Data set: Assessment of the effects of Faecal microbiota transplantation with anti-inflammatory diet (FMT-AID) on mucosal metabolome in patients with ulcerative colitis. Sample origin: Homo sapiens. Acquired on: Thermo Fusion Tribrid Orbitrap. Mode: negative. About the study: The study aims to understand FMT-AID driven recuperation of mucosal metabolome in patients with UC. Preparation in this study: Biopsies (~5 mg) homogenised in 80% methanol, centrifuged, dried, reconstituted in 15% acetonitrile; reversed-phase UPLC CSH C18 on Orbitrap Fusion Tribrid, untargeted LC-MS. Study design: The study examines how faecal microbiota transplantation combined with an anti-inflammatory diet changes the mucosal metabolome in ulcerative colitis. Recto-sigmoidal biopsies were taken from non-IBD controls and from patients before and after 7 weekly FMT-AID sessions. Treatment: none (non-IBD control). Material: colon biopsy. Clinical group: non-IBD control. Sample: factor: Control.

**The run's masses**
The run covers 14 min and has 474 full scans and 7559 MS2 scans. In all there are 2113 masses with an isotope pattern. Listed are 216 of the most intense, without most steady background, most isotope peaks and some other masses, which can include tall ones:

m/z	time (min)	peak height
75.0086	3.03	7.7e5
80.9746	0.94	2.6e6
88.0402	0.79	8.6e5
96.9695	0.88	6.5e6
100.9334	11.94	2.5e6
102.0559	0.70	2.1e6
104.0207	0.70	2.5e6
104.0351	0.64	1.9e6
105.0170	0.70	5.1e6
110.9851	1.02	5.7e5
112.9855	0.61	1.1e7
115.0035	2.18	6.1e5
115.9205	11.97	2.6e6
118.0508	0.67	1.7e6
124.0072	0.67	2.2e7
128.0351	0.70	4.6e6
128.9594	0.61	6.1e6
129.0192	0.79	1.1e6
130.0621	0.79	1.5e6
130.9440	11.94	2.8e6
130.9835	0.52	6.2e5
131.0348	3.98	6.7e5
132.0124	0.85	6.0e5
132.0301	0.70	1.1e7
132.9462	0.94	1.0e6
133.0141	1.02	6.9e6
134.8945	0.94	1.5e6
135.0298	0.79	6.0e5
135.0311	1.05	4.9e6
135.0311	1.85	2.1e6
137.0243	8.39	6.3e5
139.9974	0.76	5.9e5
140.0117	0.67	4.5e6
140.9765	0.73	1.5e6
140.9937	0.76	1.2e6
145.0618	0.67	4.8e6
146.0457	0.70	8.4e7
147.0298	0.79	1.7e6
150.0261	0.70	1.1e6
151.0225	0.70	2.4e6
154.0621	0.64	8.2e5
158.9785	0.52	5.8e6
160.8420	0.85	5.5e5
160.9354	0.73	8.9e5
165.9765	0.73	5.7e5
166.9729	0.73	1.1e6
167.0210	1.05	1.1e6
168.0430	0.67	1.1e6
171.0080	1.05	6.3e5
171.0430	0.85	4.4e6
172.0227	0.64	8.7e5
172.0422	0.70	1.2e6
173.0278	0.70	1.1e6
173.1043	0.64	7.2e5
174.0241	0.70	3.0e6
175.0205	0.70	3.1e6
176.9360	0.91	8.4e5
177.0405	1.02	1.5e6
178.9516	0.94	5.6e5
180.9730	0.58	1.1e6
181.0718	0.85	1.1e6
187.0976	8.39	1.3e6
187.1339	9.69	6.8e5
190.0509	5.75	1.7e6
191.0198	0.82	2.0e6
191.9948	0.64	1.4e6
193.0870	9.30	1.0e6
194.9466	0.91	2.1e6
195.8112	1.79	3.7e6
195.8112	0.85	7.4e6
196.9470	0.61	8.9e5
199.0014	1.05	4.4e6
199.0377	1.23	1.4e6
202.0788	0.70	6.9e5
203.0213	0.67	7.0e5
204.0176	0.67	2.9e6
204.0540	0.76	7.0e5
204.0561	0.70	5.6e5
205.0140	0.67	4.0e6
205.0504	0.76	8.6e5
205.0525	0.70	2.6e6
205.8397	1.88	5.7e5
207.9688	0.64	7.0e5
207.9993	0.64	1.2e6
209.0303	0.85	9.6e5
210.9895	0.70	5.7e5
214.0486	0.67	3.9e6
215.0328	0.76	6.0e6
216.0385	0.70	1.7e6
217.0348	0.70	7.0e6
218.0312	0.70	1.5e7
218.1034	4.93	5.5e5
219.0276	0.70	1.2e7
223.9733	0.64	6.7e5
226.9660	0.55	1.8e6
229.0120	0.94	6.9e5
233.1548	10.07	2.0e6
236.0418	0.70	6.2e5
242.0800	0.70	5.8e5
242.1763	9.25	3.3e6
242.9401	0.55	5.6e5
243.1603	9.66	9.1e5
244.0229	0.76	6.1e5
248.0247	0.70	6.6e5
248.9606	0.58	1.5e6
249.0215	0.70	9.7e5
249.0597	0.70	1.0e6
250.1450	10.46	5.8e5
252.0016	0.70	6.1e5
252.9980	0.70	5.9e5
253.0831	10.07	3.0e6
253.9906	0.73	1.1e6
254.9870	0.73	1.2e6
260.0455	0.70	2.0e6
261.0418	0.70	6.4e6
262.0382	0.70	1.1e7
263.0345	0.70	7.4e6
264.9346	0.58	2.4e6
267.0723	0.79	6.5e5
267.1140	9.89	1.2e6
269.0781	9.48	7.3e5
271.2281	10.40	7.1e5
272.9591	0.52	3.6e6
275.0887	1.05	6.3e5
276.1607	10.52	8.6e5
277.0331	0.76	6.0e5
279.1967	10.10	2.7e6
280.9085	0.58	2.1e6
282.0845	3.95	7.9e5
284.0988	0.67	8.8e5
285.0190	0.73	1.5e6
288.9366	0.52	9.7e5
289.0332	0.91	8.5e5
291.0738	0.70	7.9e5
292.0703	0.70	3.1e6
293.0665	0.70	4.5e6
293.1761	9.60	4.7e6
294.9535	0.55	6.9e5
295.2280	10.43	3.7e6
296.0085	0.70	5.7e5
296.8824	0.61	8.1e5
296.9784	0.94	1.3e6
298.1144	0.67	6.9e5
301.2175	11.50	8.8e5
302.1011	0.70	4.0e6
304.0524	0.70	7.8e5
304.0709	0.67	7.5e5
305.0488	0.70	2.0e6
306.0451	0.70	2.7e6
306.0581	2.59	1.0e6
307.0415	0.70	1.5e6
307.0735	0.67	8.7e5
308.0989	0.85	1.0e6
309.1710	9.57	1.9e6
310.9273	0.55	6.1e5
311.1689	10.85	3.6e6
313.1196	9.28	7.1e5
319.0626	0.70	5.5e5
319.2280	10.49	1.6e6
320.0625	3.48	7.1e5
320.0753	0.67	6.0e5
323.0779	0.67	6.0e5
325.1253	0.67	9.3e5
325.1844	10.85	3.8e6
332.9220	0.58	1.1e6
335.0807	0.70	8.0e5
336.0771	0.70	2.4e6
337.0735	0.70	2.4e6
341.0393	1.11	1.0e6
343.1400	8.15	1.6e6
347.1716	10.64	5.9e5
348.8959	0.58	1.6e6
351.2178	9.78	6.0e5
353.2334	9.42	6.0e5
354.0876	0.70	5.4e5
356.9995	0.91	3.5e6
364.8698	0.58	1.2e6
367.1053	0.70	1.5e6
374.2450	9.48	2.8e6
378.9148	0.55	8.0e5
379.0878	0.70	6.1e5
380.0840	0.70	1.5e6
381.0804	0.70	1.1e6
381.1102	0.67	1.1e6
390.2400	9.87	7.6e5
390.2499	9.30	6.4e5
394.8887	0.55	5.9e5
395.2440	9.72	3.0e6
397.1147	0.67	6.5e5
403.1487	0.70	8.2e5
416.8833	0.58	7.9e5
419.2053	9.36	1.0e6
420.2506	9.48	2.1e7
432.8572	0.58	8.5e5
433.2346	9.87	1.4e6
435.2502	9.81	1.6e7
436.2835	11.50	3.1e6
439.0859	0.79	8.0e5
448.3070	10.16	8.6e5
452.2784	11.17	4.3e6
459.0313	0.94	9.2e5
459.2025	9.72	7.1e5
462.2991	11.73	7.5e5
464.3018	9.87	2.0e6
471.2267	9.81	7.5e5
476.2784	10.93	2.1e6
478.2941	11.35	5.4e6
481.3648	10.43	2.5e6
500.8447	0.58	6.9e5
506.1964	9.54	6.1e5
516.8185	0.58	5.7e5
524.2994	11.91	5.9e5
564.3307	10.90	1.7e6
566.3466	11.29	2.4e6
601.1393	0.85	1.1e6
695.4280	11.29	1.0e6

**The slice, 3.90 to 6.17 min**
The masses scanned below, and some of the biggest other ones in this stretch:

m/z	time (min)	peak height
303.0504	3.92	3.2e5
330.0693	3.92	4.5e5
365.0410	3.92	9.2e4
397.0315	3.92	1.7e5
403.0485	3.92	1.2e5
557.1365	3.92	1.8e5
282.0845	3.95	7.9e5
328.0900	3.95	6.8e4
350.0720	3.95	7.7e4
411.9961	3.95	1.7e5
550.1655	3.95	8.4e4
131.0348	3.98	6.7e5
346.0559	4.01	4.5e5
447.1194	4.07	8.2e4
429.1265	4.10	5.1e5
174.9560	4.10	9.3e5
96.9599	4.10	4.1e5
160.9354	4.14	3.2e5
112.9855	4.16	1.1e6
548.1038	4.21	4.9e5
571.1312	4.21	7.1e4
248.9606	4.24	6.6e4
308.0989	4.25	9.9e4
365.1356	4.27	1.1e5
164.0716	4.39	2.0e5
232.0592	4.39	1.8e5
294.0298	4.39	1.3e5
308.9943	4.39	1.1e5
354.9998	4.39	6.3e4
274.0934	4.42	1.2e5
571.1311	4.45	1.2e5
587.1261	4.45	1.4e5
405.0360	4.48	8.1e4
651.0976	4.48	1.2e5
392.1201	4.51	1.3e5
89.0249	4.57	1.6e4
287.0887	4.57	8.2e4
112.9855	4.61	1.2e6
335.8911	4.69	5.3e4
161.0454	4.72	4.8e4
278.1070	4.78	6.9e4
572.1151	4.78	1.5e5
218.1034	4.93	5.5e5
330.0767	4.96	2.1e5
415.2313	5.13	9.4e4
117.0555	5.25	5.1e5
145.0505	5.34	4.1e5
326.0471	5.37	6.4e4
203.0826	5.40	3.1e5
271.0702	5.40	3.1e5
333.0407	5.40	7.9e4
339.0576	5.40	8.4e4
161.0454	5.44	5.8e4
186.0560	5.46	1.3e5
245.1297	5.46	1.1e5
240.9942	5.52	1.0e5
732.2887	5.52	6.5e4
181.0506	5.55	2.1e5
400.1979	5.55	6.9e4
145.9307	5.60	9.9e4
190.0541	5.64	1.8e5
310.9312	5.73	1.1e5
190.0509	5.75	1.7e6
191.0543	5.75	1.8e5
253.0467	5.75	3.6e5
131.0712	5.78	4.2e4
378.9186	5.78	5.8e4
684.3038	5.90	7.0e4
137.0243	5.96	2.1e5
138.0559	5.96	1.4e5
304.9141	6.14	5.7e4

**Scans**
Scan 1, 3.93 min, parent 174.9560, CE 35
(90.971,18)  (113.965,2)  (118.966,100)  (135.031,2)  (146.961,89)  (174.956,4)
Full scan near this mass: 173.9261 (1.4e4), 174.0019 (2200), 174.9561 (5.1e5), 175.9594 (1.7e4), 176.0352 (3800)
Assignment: Likely calcium adduct ion: CaC3H3O6-. Estimated probability 0.89.

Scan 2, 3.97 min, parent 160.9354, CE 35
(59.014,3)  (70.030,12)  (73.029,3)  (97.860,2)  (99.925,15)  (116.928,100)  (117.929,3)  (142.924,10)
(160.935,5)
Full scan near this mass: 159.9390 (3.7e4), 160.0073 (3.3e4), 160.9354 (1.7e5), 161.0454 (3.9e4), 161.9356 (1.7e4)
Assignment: Reads as inorganic or metal-containing ion. Estimated probability 0.80.

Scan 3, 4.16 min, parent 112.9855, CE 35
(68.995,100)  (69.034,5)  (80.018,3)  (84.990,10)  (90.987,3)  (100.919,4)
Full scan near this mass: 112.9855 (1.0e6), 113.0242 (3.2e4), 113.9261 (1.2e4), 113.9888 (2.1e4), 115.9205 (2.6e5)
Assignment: Ion formula C2F3O2-; adduct and structure open. Estimated probability 0.97. Class: Carboxylic acids and derivatives.
Peak assignments: 68.995 CF3-; 84.990 CF3O-

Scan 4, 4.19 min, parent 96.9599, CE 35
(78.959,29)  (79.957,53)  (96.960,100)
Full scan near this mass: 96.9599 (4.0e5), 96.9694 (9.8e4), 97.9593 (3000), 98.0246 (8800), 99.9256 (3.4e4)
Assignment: Ion formula HO4S-; adduct and structure open. May be an in-source fragment. Estimated probability 0.95.

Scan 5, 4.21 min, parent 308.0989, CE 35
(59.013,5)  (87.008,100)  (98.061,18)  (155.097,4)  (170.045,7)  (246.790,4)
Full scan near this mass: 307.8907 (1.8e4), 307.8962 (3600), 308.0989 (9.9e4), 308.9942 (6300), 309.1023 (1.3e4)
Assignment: Ion formula C11H18NO9-; adduct and structure open. Estimated probability 1.00. Class: Organooxygen compounds.
Peak assignments: 59.013 C2H3O2-; 87.008 C3H3O3-; 98.061 C5H8NO-; 170.045 C7H8NO4-

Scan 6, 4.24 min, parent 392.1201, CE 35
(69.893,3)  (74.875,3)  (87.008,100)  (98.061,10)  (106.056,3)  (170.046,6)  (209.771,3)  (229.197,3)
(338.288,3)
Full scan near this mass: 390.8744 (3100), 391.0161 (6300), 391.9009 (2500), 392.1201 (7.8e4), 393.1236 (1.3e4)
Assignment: Ion C15H22NO11-, likely [M-H]- of C15H23NO11; structure open. Estimated probability 0.91. Class: Organooxygen compounds.
Candidates for C15H23NO11 [M-H]-, with the chance of each: CC(=O)NC1C(O)CC(O)(C(=O)O)OC1C(O)C(COC(C)=O)OC(C)=O (0.18); CC(=O)NC1C(O)CC(O)(C(=O)O)OC1C(OC(C)=O)C(O)COC(C)=O (0.12); CC(=O)NC(C(O)CC(=O)C(=O)O)C(O)C(OC(C)=O)C(O)COC(C)=O (0.03); not listed (0.67)
Peak assignments: 87.008 C3H3O3-; 98.061 C5H8NO-; 170.046 C7H8NO4-

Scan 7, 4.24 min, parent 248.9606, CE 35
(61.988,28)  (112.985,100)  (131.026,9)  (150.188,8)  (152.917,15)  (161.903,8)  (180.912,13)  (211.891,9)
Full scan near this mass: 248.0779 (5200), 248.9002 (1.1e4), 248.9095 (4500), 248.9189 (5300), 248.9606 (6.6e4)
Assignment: Reads as inorganic or metal-containing ion. This scan alone may not settle the call. Estimated probability 0.78.

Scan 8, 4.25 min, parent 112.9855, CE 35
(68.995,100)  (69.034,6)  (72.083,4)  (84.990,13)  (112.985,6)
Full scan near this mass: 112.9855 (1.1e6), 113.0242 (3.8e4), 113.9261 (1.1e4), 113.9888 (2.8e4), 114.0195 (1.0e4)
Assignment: Ion formula C2F3O2-; adduct and structure open. Estimated probability 0.97. Class: Carboxylic acids and derivatives.
Peak assignments: 68.995 CF3-; 84.990 CF3O-; 112.985 precursor

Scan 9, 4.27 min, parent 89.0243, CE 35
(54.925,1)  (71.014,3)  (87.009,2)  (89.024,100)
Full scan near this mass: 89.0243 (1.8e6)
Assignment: Ion C3H5O3-, likely [M-H]- of C3H6O3; structure open. Estimated probability 0.96.
Candidates for C3H6O3 [M-H]-, with the chance of each: Lactic acid, CC(O)C(=O)O (0.08); Dihydroxyacetone, O=C(CO)CO (0.08); not listed (0.84)
Peak assignments: 71.014 C3H3O2-; 89.024 precursor

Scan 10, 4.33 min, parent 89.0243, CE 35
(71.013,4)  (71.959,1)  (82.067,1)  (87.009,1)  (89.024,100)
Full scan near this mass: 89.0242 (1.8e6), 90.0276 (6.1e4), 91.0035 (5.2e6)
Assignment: Ion C3H5O3-, likely [M-H]- of C3H6O3; structure open. Estimated probability 0.91.
Peak assignments: 71.013 C3H3O2-; 89.024 precursor

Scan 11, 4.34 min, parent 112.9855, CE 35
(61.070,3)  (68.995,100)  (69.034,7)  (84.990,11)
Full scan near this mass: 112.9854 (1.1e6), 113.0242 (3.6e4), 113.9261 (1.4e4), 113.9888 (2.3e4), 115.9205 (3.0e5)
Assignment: Ion formula C2F3O2-; adduct and structure open. Estimated probability 0.97. Class: Carboxylic acids and derivatives.
Peak assignments: 68.995 CF3-; 84.990 CF3O-

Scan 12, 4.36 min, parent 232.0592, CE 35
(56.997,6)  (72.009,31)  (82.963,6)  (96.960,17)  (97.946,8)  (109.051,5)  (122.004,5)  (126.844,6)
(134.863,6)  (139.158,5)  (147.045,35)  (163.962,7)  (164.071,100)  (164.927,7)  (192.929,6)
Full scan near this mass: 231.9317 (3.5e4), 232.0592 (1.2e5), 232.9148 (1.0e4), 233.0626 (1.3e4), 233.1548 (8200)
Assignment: C9H11NO2, seen as [M-H+HCOONa]-; assigned to Phenylalanine, NC(Cc1ccccc1)C(=O)O. Estimated probability 0.92. Class: Carboxylic acids and derivatives. Another ion of the same compound would help confirm this.
Peak assignments: 56.997 C2HO2-; 72.009 C2H2NO2-; 147.045 C9H7O2- from *C(Cc1ccccc1)C(=O)O; 164.071 C9H10NO2-

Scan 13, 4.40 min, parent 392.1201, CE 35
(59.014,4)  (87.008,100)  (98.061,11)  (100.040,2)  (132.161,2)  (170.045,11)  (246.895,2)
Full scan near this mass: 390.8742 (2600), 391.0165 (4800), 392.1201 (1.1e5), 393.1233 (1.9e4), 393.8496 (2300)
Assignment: Ion C15H22NO11-, likely [M-H]- of C15H23NO11; structure open. Estimated probability 0.92. Class: Organooxygen compounds.
Candidates for C15H23NO11 [M-H]-, with the chance of each: CC(=O)NC1C(O)CC(O)(C(=O)O)OC1C(O)C(COC(C)=O)OC(C)=O (0.18); CC(=O)NC1C(O)CC(O)(C(=O)O)OC1C(OC(C)=O)C(O)COC(C)=O (0.12); CC(=O)NC(C(O)CC(=O)C(=O)O)C(O)C(OC(C)=O)C(O)COC(C)=O (0.03); not listed (0.67)
Peak assignments: 87.008 C3H3O3-; 98.061 C5H8NO-; 170.045 C7H8NO4-

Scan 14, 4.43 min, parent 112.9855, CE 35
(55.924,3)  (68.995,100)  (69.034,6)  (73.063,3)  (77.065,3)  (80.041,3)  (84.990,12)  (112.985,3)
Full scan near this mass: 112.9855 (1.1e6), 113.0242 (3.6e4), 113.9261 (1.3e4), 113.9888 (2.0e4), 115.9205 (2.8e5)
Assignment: Ion formula C2F3O2-; adduct and structure open. Estimated probability 0.97. Class: Carboxylic acids and derivatives.
Peak assignments: 68.995 CF3-; 84.990 CF3O-; 112.985 precursor

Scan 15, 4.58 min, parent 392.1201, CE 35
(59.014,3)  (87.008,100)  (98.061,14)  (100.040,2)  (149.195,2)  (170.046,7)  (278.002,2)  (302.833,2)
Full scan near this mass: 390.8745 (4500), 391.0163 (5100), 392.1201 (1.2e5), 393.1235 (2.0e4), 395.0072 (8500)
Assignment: Ion C15H22NO11-, likely [M-H]- of C15H23NO11; structure open. Estimated probability 0.92. Class: Organooxygen compounds.
Candidates for C15H23NO11 [M-H]-, with the chance of each: CC(=O)NC1C(O)CC(O)(C(=O)O)OC1C(O)C(COC(C)=O)OC(C)=O (0.18); CC(=O)NC1C(O)CC(O)(C(=O)O)OC1C(OC(C)=O)C(O)COC(C)=O (0.12); CC(=O)NC(C(O)CC(=O)C(=O)O)C(O)C(OC(C)=O)C(O)COC(C)=O (0.03); not listed (0.67)
Peak assignments: 87.008 C3H3O3-; 98.061 C5H8NO-; 170.046 C7H8NO4-

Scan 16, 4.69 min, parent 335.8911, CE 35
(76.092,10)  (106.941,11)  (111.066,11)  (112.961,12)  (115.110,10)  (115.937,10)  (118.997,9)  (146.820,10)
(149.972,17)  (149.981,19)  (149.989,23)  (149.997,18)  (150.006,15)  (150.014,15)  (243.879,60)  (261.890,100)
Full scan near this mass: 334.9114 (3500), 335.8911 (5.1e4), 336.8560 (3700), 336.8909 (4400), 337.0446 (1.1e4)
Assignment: Reads as inorganic or metal-containing ion. Estimated probability 0.80.

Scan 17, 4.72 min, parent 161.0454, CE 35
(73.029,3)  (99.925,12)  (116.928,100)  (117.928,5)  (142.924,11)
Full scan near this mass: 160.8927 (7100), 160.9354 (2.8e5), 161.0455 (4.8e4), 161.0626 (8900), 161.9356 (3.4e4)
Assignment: Reads as inorganic or metal-containing ion. Estimated probability 0.80. The spectrum may be mixed.

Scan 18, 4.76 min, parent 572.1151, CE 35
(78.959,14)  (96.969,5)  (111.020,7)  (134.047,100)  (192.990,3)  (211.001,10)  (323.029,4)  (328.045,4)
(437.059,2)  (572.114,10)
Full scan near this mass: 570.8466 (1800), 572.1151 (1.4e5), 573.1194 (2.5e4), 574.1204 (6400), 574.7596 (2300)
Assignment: Ion C19H23N7O12P-, likely [M-H]- of C19H24N7O12P; structure open. Estimated probability 0.99.
Candidates for C19H24N7O12P [M-H]-, with the chance of each: Nc1ncnc2c1ncn2C1OC(CO)C(OP(=O)(O)OCC2OC(n3ccc(=O)[nH]c3=O)C(O)C2O)C1O (0.48); Uridylyladenosine, Nc1ncnc2c1ncn2C1OC(COP(=O)(O)OC2C(CO)OC(n3ccc(=O)[nH]c3=O)C2O)C(O)C1O (0.15); Nc1ncnc2c1ncn2C1OC(CO)C(O)C1OP(=O)(O)OCC1OC(n2ccc(=O)[nH]c2=O)C(O)C1O (0.07); Nc1ncnc2c1ncn2C1OC(COP(=O)(O)OC2C(O)C(CO)OC2n2ccc(O)nc2=O)C(O)C1O (0.05); not listed (0.25)
Peak assignments: 78.959 O3P-; 96.969 H2O4P-; 111.020 C4H3N2O2-; 134.047 C5H4N5-; 572.114 precursor

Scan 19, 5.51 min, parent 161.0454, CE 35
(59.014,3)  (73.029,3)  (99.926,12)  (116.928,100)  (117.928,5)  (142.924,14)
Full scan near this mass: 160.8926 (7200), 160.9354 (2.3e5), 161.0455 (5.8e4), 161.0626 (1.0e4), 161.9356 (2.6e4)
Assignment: Reads as inorganic or metal-containing ion. Estimated probability 0.80. The spectrum may be mixed.

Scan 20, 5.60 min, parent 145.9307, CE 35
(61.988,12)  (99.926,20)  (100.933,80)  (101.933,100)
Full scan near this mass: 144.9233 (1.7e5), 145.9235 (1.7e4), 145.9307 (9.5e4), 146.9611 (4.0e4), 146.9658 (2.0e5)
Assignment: Reads as inorganic or metal-containing ion. Estimated probability 0.80.

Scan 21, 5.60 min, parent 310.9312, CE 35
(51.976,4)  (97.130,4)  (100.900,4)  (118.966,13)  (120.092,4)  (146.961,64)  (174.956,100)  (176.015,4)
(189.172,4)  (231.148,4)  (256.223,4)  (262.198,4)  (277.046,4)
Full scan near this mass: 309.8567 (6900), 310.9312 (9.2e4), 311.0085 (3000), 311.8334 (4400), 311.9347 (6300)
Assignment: Reads as inorganic or metal-containing ion. Estimated probability 0.80.

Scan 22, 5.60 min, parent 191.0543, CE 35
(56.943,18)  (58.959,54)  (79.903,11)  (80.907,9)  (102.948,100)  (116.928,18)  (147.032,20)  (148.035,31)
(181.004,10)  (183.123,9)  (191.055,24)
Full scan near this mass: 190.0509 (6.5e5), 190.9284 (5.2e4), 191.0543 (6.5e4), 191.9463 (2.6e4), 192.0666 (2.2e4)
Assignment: Tentative composition C10H8NO3-. The selected precursor is its M+1 isotope peak. The spectrum may be mixed.

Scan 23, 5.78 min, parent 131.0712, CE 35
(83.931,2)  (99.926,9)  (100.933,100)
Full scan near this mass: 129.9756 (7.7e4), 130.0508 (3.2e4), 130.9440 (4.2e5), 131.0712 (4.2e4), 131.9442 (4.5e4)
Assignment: Reads as inorganic or metal-containing ion. Estimated probability 0.80. The spectrum may be mixed.

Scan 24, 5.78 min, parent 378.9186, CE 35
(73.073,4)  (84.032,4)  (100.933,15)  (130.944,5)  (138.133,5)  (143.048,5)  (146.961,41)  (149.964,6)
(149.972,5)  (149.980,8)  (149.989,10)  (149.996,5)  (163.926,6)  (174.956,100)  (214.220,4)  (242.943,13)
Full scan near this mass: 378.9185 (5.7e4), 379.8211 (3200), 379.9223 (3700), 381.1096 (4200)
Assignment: Reads as inorganic or metal-containing ion. Estimated probability 0.80.

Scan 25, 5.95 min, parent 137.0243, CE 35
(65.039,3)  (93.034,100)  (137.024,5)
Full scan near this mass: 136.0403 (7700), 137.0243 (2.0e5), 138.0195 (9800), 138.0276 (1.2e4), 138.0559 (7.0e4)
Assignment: Ion C7H5O3-, likely [M-H]- of C7H6O3; structure open. Estimated probability 0.91.
Candidates for C7H6O3 [M-H]-, with the chance of each: Salicylic acid, O=C(O)c1ccccc1O (0.27); 4-Hydroxybenzoic acid, O=C(O)c1ccc(O)cc1 (0.13); 5-oxocyclohexa-1,3-diene-1-carboxylic acid, O=C1C=CC=C(C(=O)O)C1 (0.04); not listed (0.56)
Peak assignments: 93.034 C6H5O-; 137.024 precursor

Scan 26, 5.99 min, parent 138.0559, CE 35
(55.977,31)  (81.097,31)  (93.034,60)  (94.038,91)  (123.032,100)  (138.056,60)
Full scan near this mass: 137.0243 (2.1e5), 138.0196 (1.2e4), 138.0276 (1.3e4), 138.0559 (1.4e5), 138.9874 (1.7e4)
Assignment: Tentative composition C7H8NO2-. Estimated probability 0.87.
Peak assignments: 93.034 C6H5O-; 123.032 C6H5NO2-•; 138.056 precursor

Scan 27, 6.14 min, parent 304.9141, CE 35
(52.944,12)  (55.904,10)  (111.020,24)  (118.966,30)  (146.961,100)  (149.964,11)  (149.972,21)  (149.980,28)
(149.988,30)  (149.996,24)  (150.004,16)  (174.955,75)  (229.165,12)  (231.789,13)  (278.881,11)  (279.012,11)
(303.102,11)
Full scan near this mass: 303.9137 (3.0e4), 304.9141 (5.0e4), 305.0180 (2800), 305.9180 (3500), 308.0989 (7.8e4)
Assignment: Reads as inorganic or metal-containing ion. Estimated probability 0.80.

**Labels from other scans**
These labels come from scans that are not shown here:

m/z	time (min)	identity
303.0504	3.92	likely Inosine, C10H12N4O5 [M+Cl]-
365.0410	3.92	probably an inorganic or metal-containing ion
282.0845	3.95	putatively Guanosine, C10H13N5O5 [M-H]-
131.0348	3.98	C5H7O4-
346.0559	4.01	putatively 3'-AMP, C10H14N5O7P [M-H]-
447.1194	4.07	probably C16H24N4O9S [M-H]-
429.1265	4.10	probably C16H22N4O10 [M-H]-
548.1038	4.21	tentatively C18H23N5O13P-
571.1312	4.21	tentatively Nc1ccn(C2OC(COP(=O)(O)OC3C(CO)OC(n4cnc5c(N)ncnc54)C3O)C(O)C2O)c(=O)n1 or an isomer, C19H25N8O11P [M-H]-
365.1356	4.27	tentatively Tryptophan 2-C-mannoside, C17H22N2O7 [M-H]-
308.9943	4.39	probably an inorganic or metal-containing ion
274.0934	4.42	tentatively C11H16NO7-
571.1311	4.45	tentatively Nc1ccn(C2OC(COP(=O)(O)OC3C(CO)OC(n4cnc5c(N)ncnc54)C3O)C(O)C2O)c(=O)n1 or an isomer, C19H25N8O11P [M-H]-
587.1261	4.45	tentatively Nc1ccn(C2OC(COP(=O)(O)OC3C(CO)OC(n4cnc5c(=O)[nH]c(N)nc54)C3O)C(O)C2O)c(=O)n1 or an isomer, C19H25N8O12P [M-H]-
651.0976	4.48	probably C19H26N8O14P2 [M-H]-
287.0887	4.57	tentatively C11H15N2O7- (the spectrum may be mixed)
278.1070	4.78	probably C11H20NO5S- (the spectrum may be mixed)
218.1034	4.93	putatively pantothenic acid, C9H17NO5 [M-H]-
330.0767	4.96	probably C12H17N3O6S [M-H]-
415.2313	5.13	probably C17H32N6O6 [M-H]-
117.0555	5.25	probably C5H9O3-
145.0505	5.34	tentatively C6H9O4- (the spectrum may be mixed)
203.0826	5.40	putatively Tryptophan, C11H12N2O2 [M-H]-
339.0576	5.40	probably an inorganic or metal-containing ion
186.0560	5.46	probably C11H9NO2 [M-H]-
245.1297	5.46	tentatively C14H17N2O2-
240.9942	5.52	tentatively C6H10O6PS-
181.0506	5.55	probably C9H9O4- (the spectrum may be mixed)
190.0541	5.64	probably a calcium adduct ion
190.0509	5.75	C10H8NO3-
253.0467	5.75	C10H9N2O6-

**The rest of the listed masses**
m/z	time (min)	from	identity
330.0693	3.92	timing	probably [M+NO3]- of the molecule that gives 303.0504 (likely Inosine)
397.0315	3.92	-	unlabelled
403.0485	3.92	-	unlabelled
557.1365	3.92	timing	probably [2M+Na-2H]- of the molecule that gives 303.0504 (likely Inosine)
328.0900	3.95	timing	probably [M+HCOO]- of the molecule that gives 282.0845 (putatively Guanosine)
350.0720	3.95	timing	probably [M-H+HCOONa]- of the molecule that gives 282.0845 (putatively Guanosine)
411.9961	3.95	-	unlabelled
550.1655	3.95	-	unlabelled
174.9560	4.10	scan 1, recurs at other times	probably a calcium adduct ion (perhaps background, or a peak's tail)
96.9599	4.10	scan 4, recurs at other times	probably HO4S- (perhaps background, or a peak's tail)
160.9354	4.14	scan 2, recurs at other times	probably an inorganic or metal-containing ion (perhaps background, or a peak's tail)
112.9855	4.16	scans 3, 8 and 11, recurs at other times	C2F3O2- (perhaps background, or a peak's tail)
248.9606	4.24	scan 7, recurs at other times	probably an inorganic or metal-containing ion (perhaps background, or a peak's tail)
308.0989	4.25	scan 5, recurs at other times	C11H18NO9- (perhaps background, or a peak's tail)
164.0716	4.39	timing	probably [M-H]- of the molecule that gives 232.0592 (likely Phenylalanine)
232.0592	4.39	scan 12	likely Phenylalanine, C9H11NO2 [M-H+HCOONa]-
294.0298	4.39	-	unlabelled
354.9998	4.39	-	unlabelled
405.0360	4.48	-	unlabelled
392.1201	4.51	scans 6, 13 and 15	probably C15H23NO11 [M-H]-
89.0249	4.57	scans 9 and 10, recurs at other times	probably C3H6O3 [M-H]- (perhaps background, or a peak's tail)
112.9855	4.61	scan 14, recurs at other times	C2F3O2- (perhaps background, or a peak's tail)
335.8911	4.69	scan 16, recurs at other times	probably an inorganic or metal-containing ion (perhaps background, or a peak's tail)
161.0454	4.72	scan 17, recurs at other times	probably an inorganic or metal-containing ion (perhaps background, or a peak's tail)
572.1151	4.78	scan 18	probably C19H24N7O12P [M-H]-
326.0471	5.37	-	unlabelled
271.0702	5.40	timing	probably [M-H+HCOONa]- of the molecule that gives 203.0826 (putatively Tryptophan)
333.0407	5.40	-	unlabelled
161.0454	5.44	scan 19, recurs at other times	probably an inorganic or metal-containing ion (perhaps background, or a peak's tail)
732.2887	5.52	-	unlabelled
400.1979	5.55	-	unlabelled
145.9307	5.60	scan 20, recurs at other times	probably an inorganic or metal-containing ion (perhaps background, or a peak's tail)
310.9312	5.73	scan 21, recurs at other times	probably an inorganic or metal-containing ion (perhaps background, or a peak's tail)
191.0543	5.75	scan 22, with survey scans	probably an isotope peak of 190.0509
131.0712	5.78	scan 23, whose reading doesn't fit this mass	unlabelled
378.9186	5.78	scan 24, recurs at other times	probably an inorganic or metal-containing ion (perhaps background, or a peak's tail)
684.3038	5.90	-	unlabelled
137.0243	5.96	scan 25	probably C7H6O3 [M-H]-
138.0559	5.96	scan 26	tentatively C7H8NO2-
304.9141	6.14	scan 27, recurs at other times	probably an inorganic or metal-containing ion (perhaps background, or a peak's tail)

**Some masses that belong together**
- At 3.92 min, 3 masses probably come from one molecule, likely Inosine (C10H12N4O5): 303.0504 [M+Cl]-, 330.0693 [M+NO3]- and 557.1365 [2M+Na-2H]-.
- At 3.95 min, 3 masses probably come from one molecule, putatively Guanosine (C10H13N5O5): 282.0845 [M-H]-, 328.0900 [M+HCOO]- and 350.0720 [M-H+HCOONa]-.
- At 4.39 min, 2 masses probably come from one molecule, likely Phenylalanine (C9H11NO2): 232.0592 [M-H+HCOONa]- and 164.0716 [M-H]-.
- At 5.40 min, 2 masses probably come from one molecule, putatively Tryptophan (C11H12N2O2): 203.0826 [M-H]- and 271.0702 [M-H+HCOONa]-.